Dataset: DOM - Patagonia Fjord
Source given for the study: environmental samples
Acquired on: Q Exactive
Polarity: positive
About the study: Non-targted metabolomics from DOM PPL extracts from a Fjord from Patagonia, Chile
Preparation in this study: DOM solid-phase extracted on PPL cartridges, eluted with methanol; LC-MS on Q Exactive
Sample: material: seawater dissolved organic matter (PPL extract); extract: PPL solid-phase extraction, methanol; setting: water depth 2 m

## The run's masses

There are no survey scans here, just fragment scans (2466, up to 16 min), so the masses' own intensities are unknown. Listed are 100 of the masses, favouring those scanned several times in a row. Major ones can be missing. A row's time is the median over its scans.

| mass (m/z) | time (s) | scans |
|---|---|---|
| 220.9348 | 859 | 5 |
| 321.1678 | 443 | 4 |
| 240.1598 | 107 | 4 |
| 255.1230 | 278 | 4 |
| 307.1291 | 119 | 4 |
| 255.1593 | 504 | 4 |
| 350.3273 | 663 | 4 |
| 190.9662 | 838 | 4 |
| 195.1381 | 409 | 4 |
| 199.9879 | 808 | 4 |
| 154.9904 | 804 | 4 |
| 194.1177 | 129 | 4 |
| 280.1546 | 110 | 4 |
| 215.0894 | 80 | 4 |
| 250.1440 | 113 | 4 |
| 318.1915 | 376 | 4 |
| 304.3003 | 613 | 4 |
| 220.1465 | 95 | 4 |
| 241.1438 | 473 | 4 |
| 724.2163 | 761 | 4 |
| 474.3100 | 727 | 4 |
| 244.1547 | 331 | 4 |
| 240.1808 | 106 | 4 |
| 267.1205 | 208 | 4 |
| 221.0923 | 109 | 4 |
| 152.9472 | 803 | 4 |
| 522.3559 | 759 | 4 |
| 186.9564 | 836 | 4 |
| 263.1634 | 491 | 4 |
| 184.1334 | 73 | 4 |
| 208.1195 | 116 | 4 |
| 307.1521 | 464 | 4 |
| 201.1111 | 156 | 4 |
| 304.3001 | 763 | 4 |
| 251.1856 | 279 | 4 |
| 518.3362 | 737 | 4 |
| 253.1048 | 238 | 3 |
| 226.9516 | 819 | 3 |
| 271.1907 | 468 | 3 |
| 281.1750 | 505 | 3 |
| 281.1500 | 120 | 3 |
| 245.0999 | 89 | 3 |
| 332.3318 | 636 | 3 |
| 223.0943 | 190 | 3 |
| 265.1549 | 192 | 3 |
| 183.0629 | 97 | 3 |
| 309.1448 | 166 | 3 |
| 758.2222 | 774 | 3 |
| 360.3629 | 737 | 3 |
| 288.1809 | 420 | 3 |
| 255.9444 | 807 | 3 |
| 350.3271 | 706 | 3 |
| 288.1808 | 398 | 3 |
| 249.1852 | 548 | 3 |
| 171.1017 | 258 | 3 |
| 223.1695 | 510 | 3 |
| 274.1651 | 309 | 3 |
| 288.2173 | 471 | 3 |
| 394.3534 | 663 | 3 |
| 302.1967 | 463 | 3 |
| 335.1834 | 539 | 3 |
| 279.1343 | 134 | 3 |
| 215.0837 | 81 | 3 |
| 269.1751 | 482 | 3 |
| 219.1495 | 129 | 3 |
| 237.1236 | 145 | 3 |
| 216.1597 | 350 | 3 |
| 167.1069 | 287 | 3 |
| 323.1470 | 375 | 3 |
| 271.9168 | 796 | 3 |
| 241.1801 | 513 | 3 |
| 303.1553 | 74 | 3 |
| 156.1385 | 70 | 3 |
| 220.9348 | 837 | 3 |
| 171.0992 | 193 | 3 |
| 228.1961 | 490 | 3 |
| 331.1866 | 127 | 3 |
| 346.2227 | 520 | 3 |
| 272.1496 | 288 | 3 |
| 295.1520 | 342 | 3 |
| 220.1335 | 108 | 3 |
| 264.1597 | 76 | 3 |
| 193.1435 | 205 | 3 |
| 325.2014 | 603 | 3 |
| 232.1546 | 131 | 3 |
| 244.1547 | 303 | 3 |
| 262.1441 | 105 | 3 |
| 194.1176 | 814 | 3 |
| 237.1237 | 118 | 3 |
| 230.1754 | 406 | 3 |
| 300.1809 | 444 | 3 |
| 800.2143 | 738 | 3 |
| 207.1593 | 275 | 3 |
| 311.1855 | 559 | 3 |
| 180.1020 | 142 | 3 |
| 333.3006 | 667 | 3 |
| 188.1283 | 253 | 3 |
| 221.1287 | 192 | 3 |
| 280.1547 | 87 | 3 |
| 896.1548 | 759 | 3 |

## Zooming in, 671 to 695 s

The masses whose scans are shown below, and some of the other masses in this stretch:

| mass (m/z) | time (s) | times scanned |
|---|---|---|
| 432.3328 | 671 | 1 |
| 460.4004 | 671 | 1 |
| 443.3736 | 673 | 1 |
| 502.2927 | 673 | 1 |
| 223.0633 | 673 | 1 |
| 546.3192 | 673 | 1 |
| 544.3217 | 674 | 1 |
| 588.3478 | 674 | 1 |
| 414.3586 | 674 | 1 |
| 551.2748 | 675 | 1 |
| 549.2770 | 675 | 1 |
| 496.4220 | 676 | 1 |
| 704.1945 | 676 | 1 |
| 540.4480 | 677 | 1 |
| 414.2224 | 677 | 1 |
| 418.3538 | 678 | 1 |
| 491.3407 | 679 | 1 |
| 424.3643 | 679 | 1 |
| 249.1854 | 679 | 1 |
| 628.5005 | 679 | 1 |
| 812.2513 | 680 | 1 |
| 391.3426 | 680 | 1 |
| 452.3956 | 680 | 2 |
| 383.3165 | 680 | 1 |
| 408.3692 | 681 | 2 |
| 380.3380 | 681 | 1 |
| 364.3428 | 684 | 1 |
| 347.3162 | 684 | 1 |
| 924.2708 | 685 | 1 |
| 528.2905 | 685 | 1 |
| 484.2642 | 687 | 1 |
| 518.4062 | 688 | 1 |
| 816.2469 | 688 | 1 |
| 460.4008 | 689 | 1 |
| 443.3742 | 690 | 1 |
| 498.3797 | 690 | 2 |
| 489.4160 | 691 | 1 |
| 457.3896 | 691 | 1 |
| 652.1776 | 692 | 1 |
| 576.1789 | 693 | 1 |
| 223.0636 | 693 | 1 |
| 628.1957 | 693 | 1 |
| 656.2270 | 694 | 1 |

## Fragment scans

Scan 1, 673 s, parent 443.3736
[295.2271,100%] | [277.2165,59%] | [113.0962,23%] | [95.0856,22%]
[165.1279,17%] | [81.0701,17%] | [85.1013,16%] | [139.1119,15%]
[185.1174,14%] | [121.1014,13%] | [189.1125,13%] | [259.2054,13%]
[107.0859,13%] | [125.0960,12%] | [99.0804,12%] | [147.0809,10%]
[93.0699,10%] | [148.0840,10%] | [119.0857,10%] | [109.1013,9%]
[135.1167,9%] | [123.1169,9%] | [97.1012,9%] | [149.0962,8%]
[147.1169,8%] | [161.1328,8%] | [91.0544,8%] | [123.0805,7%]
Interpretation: Ranked ion formulas (unconfirmed): C26H51O5+ 0.48. Low-mass fragments fit 165.1279 C11H17O+, 161.1328 C12H17+, 149.0962 C10H13O+, 147.1169 C11H15+, 139.1119 C9H15O+, 135.1167 C10H15+, 125.0960 C8H13O+, 123.1169 C9H15+, 119.0857 C9H11+, 113.0962 C7H13O+, 109.1013 C8H13+, 107.0859 C8H11+, 99.0804 C6H11O+, 97.1012 C7H13+, 95.0856 C7H11+, 93.0699 C7H9+, 91.0544 C7H7+, 85.1013 C6H13+, 81.0701 C6H9+.

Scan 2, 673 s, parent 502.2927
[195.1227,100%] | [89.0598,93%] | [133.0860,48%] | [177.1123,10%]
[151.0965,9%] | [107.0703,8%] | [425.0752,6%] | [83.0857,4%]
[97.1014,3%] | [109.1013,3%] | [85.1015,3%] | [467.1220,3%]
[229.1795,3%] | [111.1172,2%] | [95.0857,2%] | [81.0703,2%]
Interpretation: Ranked ion formulas (unconfirmed): C25H45NO7P+ 0.24. Low-mass fragments fit 151.0965 C6H15O4+, 133.0860 C6H13O3+, 107.0703 C4H11O3+, 89.0598 C4H9O2+.

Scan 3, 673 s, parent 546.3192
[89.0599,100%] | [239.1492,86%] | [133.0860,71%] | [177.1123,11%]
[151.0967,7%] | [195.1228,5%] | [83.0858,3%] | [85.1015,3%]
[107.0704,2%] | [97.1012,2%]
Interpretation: Ranked ion formulas (unconfirmed): C27H49NO8P+ 0.68. If right, neutral C27H48NO8P, [M+H]+. Under C27H49NO8P+: fragment formulas: 195.1228 C8H19O5+, 151.0967 C6H15O4+.

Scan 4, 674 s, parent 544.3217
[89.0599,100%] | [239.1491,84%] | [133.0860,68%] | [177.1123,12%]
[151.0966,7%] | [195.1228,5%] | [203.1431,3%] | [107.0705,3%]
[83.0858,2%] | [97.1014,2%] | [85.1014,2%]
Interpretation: Low-mass fragments fit 151.0966 C6H15O4+, 133.0860 C6H13O3+, 89.0599 C4H9O2+.

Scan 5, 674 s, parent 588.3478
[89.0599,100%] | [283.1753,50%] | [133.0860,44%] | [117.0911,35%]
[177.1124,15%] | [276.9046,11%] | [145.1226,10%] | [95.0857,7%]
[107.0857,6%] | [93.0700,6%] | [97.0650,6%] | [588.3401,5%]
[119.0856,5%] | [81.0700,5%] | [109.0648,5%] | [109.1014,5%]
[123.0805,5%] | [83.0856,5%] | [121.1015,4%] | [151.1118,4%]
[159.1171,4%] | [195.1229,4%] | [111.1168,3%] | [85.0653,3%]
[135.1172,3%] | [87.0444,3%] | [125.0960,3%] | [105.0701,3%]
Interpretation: Low-mass fragments fit 145.1226 C8H17O2+, 133.0860 C6H13O3+, 119.0856 C9H11+, 117.0911 C6H13O2+, 107.0857 C8H11+, 97.0650 C6H9O+, 95.0857 C7H11+, 93.0700 C7H9+, 89.0599 C4H9O2+.

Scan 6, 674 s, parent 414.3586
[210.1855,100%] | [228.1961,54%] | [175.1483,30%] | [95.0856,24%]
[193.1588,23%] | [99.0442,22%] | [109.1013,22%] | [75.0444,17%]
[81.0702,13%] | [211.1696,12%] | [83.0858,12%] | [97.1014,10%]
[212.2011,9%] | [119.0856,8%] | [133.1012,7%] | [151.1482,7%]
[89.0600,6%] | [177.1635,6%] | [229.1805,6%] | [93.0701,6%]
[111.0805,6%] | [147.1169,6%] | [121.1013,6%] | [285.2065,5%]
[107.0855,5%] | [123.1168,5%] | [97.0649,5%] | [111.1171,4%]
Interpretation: Ion formula probably C24H48NO4+.
Annotated peaks: m/z 75.0444 C3H7O2+; m/z 81.0702 C6H9+; m/z 83.0858 C6H11+; m/z 93.0701 C7H9+; m/z 95.0856 C7H11+; m/z 97.0649 C6H9O+; m/z 97.1014 C7H13+; m/z 99.0442 C5H7O2+; m/z 107.0855 C8H11+; m/z 109.1013 C8H13+; m/z 111.0805 C7H11O+; m/z 111.1171 C8H15+; m/z 119.0856 C9H11+; m/z 123.1168 C9H15+; m/z 133.1012 C10H13+; m/z 147.1169 C11H15+; m/z 151.1482 C11H19+; m/z 175.1483 C13H19+; m/z 177.1635 C13H21+; m/z 193.1588 C13H21O+; m/z 210.1855 C13H24NO+; m/z 211.1696 C13H23O2+; m/z 212.2011 C13H26NO+; m/z 228.1961 C13H26NO2+; m/z 229.1805 C13H25O3+; m/z 285.2065 C16H29O4+

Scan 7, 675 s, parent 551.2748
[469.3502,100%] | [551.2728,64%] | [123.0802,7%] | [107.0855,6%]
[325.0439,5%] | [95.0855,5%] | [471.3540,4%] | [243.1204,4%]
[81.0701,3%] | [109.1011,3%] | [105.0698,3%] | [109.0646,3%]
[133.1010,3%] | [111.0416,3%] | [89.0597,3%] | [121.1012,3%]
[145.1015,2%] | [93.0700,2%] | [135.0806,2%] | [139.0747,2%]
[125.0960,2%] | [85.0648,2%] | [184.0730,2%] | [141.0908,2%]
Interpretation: Low-mass fragments fit 107.0855 C8H11+.

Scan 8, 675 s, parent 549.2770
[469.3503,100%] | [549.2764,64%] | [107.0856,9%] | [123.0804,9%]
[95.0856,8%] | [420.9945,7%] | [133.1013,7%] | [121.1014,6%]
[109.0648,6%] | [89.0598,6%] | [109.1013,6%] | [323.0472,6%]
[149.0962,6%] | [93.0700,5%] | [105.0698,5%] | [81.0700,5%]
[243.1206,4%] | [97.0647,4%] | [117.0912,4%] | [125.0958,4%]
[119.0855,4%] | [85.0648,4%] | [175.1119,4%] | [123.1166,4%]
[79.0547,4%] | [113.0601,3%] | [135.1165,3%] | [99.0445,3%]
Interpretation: Low-mass fragments fit 149.0962 C10H13O+, 133.1013 C10H13+, 109.1013 C8H13+, 109.0648 C7H9O+, 107.0856 C8H11+, 105.0698 C8H9+, 95.0856 C7H11+, 93.0700 C7H9+, 89.0598 C4H9O2+.

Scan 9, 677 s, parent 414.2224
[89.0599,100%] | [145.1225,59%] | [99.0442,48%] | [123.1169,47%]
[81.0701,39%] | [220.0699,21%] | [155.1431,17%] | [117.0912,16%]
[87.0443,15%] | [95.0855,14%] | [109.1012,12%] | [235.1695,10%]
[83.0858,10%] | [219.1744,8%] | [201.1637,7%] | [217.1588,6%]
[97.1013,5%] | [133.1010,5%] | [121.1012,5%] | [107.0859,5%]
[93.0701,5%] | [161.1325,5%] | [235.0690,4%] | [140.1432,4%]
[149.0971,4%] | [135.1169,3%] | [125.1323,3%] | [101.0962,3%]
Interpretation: Low-mass fragments fit 155.1431 C10H19O+, 145.1225 C8H17O2+, 133.1010 C10H13+, 123.1169 C9H15+, 117.0912 C6H13O2+, 109.1012 C8H13+, 107.0859 C8H11+, 99.0442 C5H7O2+, 97.1013 C7H13+, 95.0855 C7H11+, 89.0599 C4H9O2+, 87.0443 C4H7O2+, 83.0858 C6H11+, 81.0701 C6H9+.

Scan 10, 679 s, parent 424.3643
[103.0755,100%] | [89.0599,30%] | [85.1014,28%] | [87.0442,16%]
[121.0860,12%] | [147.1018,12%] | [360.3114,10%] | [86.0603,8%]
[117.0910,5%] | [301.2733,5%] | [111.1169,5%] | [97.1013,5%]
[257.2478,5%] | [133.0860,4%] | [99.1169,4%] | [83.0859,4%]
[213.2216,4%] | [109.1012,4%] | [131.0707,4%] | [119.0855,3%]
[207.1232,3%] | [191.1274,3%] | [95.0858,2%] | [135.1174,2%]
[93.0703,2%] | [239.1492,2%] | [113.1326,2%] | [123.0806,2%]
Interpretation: Likely formula C22H46O6 ([M+NH4]+, ion C22H50NO6+). Likely class: Organooxygen compounds.
Annotated peaks: m/z 85.1014 C6H13+; m/z 87.0442 C4H7O2+; m/z 97.1013 C7H13+; m/z 99.1169 C7H15+; m/z 103.0755 C5H11O2+; m/z 111.1169 C8H15+; m/z 117.0910 C6H13O2+; m/z 147.1018 C7H15O3+; m/z 360.3114 C20H42NO4+

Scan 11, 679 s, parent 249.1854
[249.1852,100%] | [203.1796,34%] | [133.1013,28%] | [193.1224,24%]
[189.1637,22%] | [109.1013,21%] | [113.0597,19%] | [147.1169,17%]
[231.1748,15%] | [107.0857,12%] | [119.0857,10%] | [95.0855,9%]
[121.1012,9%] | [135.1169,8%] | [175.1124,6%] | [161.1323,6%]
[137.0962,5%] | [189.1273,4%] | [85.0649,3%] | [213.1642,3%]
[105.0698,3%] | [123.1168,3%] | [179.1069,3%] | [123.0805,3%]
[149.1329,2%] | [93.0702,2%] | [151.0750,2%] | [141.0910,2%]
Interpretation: Ion formula C16H25O2+; adduct and structure open.
Annotated peaks: m/z 85.0649 C5H9O+; m/z 93.0702 C7H9+; m/z 95.0855 C7H11+; m/z 105.0698 C8H9+; m/z 107.0857 C8H11+; m/z 109.1013 C8H13+; m/z 113.0597 C6H9O2+; m/z 119.0857 C9H11+; m/z 123.1168 C9H15+; m/z 133.1013 C10H13+; m/z 135.1169 C10H15+; m/z 137.0962 C9H13O+; m/z 141.0910 C8H13O2+; m/z 147.1169 C11H15+; m/z 149.1329 C11H17+; m/z 151.0750 C9H11O2+; m/z 161.1323 C12H17+; m/z 175.1124 C12H15O+; m/z 179.1069 C11H15O2+; m/z 189.1273 C13H17O+; m/z 189.1637 C14H21+; m/z 193.1224 C12H17O2+; m/z 203.1796 C15H23+; m/z 213.1642 C16H21+; m/z 231.1748 C16H23O+; m/z 249.1852 C16H25O2+ precursor

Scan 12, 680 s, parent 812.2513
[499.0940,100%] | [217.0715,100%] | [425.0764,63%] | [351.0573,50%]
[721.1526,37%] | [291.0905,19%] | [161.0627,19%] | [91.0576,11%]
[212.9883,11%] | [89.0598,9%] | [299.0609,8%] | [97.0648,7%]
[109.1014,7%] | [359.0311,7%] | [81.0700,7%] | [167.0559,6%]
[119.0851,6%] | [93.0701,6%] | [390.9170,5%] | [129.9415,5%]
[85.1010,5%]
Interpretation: Low-mass fragments fit 119.0851 C9H11+, 109.1014 C8H13+, 97.0648 C6H9O+, 93.0701 C7H9+, 89.0598 C4H9O2+, 81.0700 C6H9+.

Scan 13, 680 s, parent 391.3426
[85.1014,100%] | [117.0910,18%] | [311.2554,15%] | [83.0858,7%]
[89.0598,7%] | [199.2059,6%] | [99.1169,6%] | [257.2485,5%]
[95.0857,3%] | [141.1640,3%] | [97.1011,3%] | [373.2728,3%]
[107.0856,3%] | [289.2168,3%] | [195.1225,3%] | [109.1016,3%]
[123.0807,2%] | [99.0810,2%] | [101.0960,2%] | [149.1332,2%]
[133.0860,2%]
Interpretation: Likely formula C22H46O5 ([M+H]+, ion C22H47O5+).
Annotated peaks: m/z 83.0858 C6H11+; m/z 85.1014 C6H13+; m/z 99.1169 C7H15+; m/z 117.0910 C6H13O2+; m/z 199.2059 C13H27O+; m/z 257.2485 C16H33O2+

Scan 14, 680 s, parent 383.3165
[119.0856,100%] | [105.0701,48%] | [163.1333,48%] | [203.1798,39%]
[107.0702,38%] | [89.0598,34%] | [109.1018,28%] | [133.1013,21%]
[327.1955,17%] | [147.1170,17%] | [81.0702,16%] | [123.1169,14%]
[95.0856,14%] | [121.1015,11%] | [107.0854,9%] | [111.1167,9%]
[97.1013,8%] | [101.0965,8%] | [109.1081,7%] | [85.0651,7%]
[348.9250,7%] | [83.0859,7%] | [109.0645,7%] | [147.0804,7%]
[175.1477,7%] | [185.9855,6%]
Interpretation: Ranked ion formulas (unconfirmed): C23H43O4+ 0.77. Under C23H43O4+: fragment formulas: 203.1798 C15H23+, 175.1477 C13H19+, 163.1333 C8H19O3+, 147.1170 C11H15+, 147.0804 C10H11O+, 133.1013 C10H13+, 123.1169 C9H15+, 119.0856 C9H11+, 111.1167 C8H15+, 109.1018 C8H13+, 109.0645 C7H9O+, 107.0854 C8H11+, 107.0702 C4H11O3+, 105.0701 C8H9+, 101.0965 C6H13O+, 97.1013 C7H13+, 95.0856 C7H11+, 85.0651 C5H9O+, 83.0859 C6H11+, 81.0702 C6H9+.

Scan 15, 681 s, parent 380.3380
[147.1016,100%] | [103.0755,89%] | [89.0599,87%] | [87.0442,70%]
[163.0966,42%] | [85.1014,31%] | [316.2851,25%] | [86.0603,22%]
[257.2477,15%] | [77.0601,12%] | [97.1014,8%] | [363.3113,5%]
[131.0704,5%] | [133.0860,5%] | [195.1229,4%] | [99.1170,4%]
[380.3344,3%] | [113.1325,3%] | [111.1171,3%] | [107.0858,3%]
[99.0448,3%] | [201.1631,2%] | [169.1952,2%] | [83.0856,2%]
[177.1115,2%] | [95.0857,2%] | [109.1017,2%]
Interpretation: Ion formula C20H46NO5+; adduct and structure open. Likely class: Organooxygen compounds.
Annotated peaks: m/z 77.0601 C3H9O2+; m/z 85.1014 C6H13+; m/z 87.0442 C4H7O2+; m/z 97.1014 C7H13+; m/z 103.0755 C5H11O2+; m/z 131.0704 C6H11O3+; m/z 147.1016 C7H15O3+; m/z 163.0966 C7H15O4+; m/z 195.1229 C8H19O5+; m/z 316.2851 C18H38NO3+; m/z 363.3113 C20H43O5+; m/z 380.3344 C20H46NO5+ precursor

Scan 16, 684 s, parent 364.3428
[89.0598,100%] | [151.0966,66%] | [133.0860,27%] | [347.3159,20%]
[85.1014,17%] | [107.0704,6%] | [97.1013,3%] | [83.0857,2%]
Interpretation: [M+NH4]+ of C20H42O4; a weak lead is 2-[2-(2-tetradecoxyethoxy)ethoxy]ethanol, CCCCCCCCCCCCCCOCCOCCOCCO or something close to it. Likely class: Organooxygen compounds.
Annotated peaks: m/z 85.1014 C6H13+; m/z 107.0704 C4H11O3+; m/z 151.0966 C6H15O4+; m/z 347.3159 C20H43O4+

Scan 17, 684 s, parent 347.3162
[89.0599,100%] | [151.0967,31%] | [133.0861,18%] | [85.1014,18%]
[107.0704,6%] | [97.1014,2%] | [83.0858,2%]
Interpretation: Appears at about the same time as scan 16, and the two masses fit one molecule, C20H42O4, as [M+NH4]+ there and [M+H]+ here. That would make the ion C20H43O4+.
Annotated peaks: m/z 85.1014 C6H13+; m/z 107.0704 C4H11O3+; m/z 151.0967 C6H15O4+

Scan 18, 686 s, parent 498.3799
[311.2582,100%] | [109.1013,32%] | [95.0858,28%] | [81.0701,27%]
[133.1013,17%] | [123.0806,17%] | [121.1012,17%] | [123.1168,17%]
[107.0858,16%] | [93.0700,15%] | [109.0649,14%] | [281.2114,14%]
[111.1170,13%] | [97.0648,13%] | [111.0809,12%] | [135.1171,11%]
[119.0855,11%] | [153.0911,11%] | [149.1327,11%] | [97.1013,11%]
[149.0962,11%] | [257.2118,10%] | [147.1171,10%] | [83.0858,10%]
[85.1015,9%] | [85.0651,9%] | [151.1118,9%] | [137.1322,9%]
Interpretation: Ion formula probably C28H52NO6+.
Annotated peaks: m/z 81.0701 C6H9+; m/z 83.0858 C6H11+; m/z 85.0651 C5H9O+; m/z 85.1015 C6H13+; m/z 93.0700 C7H9+; m/z 95.0858 C7H11+; m/z 97.0648 C6H9O+; m/z 97.1013 C7H13+; m/z 107.0858 C8H11+; m/z 109.0649 C7H9O+; m/z 109.1013 C8H13+; m/z 111.0809 C7H11O+; m/z 111.1170 C8H15+; m/z 119.0855 C9H11+; m/z 123.1168 C9H15+; m/z 133.1013 C10H13+; m/z 135.1171 C10H15+; m/z 137.1322 C10H17+; m/z 147.1171 C11H15+; m/z 149.0962 C10H13O+; m/z 149.1327 C11H17+; m/z 151.1118 C10H15O+; m/z 153.0911 C9H13O2+; m/z 257.2118 C15H29O3+; m/z 281.2114 C17H29O3+; m/z 311.2582 C19H35O3+

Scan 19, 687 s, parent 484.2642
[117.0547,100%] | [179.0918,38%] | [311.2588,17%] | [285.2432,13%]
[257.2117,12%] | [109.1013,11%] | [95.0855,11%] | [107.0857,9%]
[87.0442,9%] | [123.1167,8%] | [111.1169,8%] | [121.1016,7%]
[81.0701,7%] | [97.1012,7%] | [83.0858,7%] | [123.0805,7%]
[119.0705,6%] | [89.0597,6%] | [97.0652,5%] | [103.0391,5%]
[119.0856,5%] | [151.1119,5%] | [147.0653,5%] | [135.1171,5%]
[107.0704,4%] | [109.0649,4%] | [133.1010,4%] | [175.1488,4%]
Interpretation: Low-mass fragments fit 151.1119 C10H15O+, 123.1167 C9H15+, 119.0856 C9H11+, 119.0705 C5H11O3+, 117.0547 C5H9O3+, 111.1169 C8H15+, 109.1013 C8H13+, 107.0857 C8H11+, 103.0391 C4H7O3+, 97.1012 C7H13+, 97.0652 C6H9O+, 95.0855 C7H11+, 89.0597 C4H9O2+, 87.0442 C4H7O2+, 83.0858 C6H11+, 81.0701 C6H9+.

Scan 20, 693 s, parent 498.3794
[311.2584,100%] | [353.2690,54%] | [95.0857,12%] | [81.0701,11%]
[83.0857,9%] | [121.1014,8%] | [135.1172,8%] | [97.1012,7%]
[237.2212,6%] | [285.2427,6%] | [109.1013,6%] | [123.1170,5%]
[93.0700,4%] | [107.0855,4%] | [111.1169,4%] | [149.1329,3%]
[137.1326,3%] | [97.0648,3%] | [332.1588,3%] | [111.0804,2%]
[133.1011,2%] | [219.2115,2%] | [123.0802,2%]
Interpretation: Ion formula probably C28H52NO6+.
Annotated peaks: m/z 81.0701 C6H9+; m/z 83.0857 C6H11+; m/z 93.0700 C7H9+; m/z 95.0857 C7H11+; m/z 97.1012 C7H13+; m/z 107.0855 C8H11+; m/z 109.1013 C8H13+; m/z 123.1170 C9H15+; m/z 135.1172 C10H15+; m/z 237.2212 C16H29O+; m/z 285.2427 C17H33O3+; m/z 311.2584 C19H35O3+; m/z 353.2690 C21H37O4+

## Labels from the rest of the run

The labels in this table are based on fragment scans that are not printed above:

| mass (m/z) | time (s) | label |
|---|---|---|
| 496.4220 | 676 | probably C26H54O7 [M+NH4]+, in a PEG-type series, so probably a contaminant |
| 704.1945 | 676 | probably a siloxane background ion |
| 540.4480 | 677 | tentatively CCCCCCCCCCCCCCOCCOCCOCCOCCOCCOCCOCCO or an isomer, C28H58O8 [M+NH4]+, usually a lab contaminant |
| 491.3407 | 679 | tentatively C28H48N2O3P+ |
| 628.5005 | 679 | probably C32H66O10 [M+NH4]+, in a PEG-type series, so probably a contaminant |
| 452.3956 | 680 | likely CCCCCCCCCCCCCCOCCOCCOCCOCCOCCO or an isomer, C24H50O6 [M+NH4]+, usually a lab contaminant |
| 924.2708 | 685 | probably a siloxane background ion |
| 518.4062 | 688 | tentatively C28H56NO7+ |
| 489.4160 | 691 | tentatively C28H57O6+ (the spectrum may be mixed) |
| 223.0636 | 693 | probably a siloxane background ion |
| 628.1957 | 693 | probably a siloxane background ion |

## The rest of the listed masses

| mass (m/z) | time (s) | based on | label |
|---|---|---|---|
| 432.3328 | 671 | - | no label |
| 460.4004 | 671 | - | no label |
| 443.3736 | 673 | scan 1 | no label |
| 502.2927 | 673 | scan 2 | no label |
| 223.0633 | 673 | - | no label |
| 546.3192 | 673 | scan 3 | no label |
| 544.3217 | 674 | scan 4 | no label |
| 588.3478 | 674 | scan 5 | no label |
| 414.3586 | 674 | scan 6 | tentatively C24H48NO4+ |
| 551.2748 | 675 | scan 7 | no label |
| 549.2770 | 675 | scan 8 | no label |
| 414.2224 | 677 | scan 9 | no label |
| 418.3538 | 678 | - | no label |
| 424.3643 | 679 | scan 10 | probably C22H46O6 [M+NH4]+, in a PEG-type series, so probably a contaminant |
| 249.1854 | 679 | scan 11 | C16H25O2+ |
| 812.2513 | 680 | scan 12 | no label |
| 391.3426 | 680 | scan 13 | probably C22H46O5 [M+H]+ |
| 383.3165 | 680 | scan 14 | no label |
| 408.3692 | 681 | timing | probably [M+NH4]+ of the molecule that gives 391.3426 (C22H46O5) |
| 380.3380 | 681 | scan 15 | C20H46NO5+, in a PEG-type series, so probably a contaminant |
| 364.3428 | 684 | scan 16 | tentatively 2-[2-(2-tetradecoxyethoxy)ethoxy]ethanol or an isomer, C20H42O4 [M+NH4]+, usually a lab contaminant |
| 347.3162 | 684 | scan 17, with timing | probably [M+H]+ of the molecule that gives 364.3428 (tentatively 2-[2-(2-tetradecoxyethoxy)ethoxy]ethanol or an isomer), usually a lab contaminant |
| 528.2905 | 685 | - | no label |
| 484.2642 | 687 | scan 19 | no label |
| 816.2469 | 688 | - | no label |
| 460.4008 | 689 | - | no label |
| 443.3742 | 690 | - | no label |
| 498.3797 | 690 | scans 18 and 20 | tentatively C28H52NO6+ |
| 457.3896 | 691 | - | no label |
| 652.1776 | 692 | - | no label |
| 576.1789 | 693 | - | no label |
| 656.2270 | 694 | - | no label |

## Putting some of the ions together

- At 680 s, 2 masses probably come from one molecule, C22H46O5: 391.3426 [M+H]+ and 408.3692 [M+NH4]+.
- At 684 s, 2 masses probably come from one molecule, tentatively 2-[2-(2-tetradecoxyethoxy)ethoxy]ethanol or an isomer (C20H42O4), usually a lab contaminant: 364.3428 [M+NH4]+ and 347.3162 [M+H]+.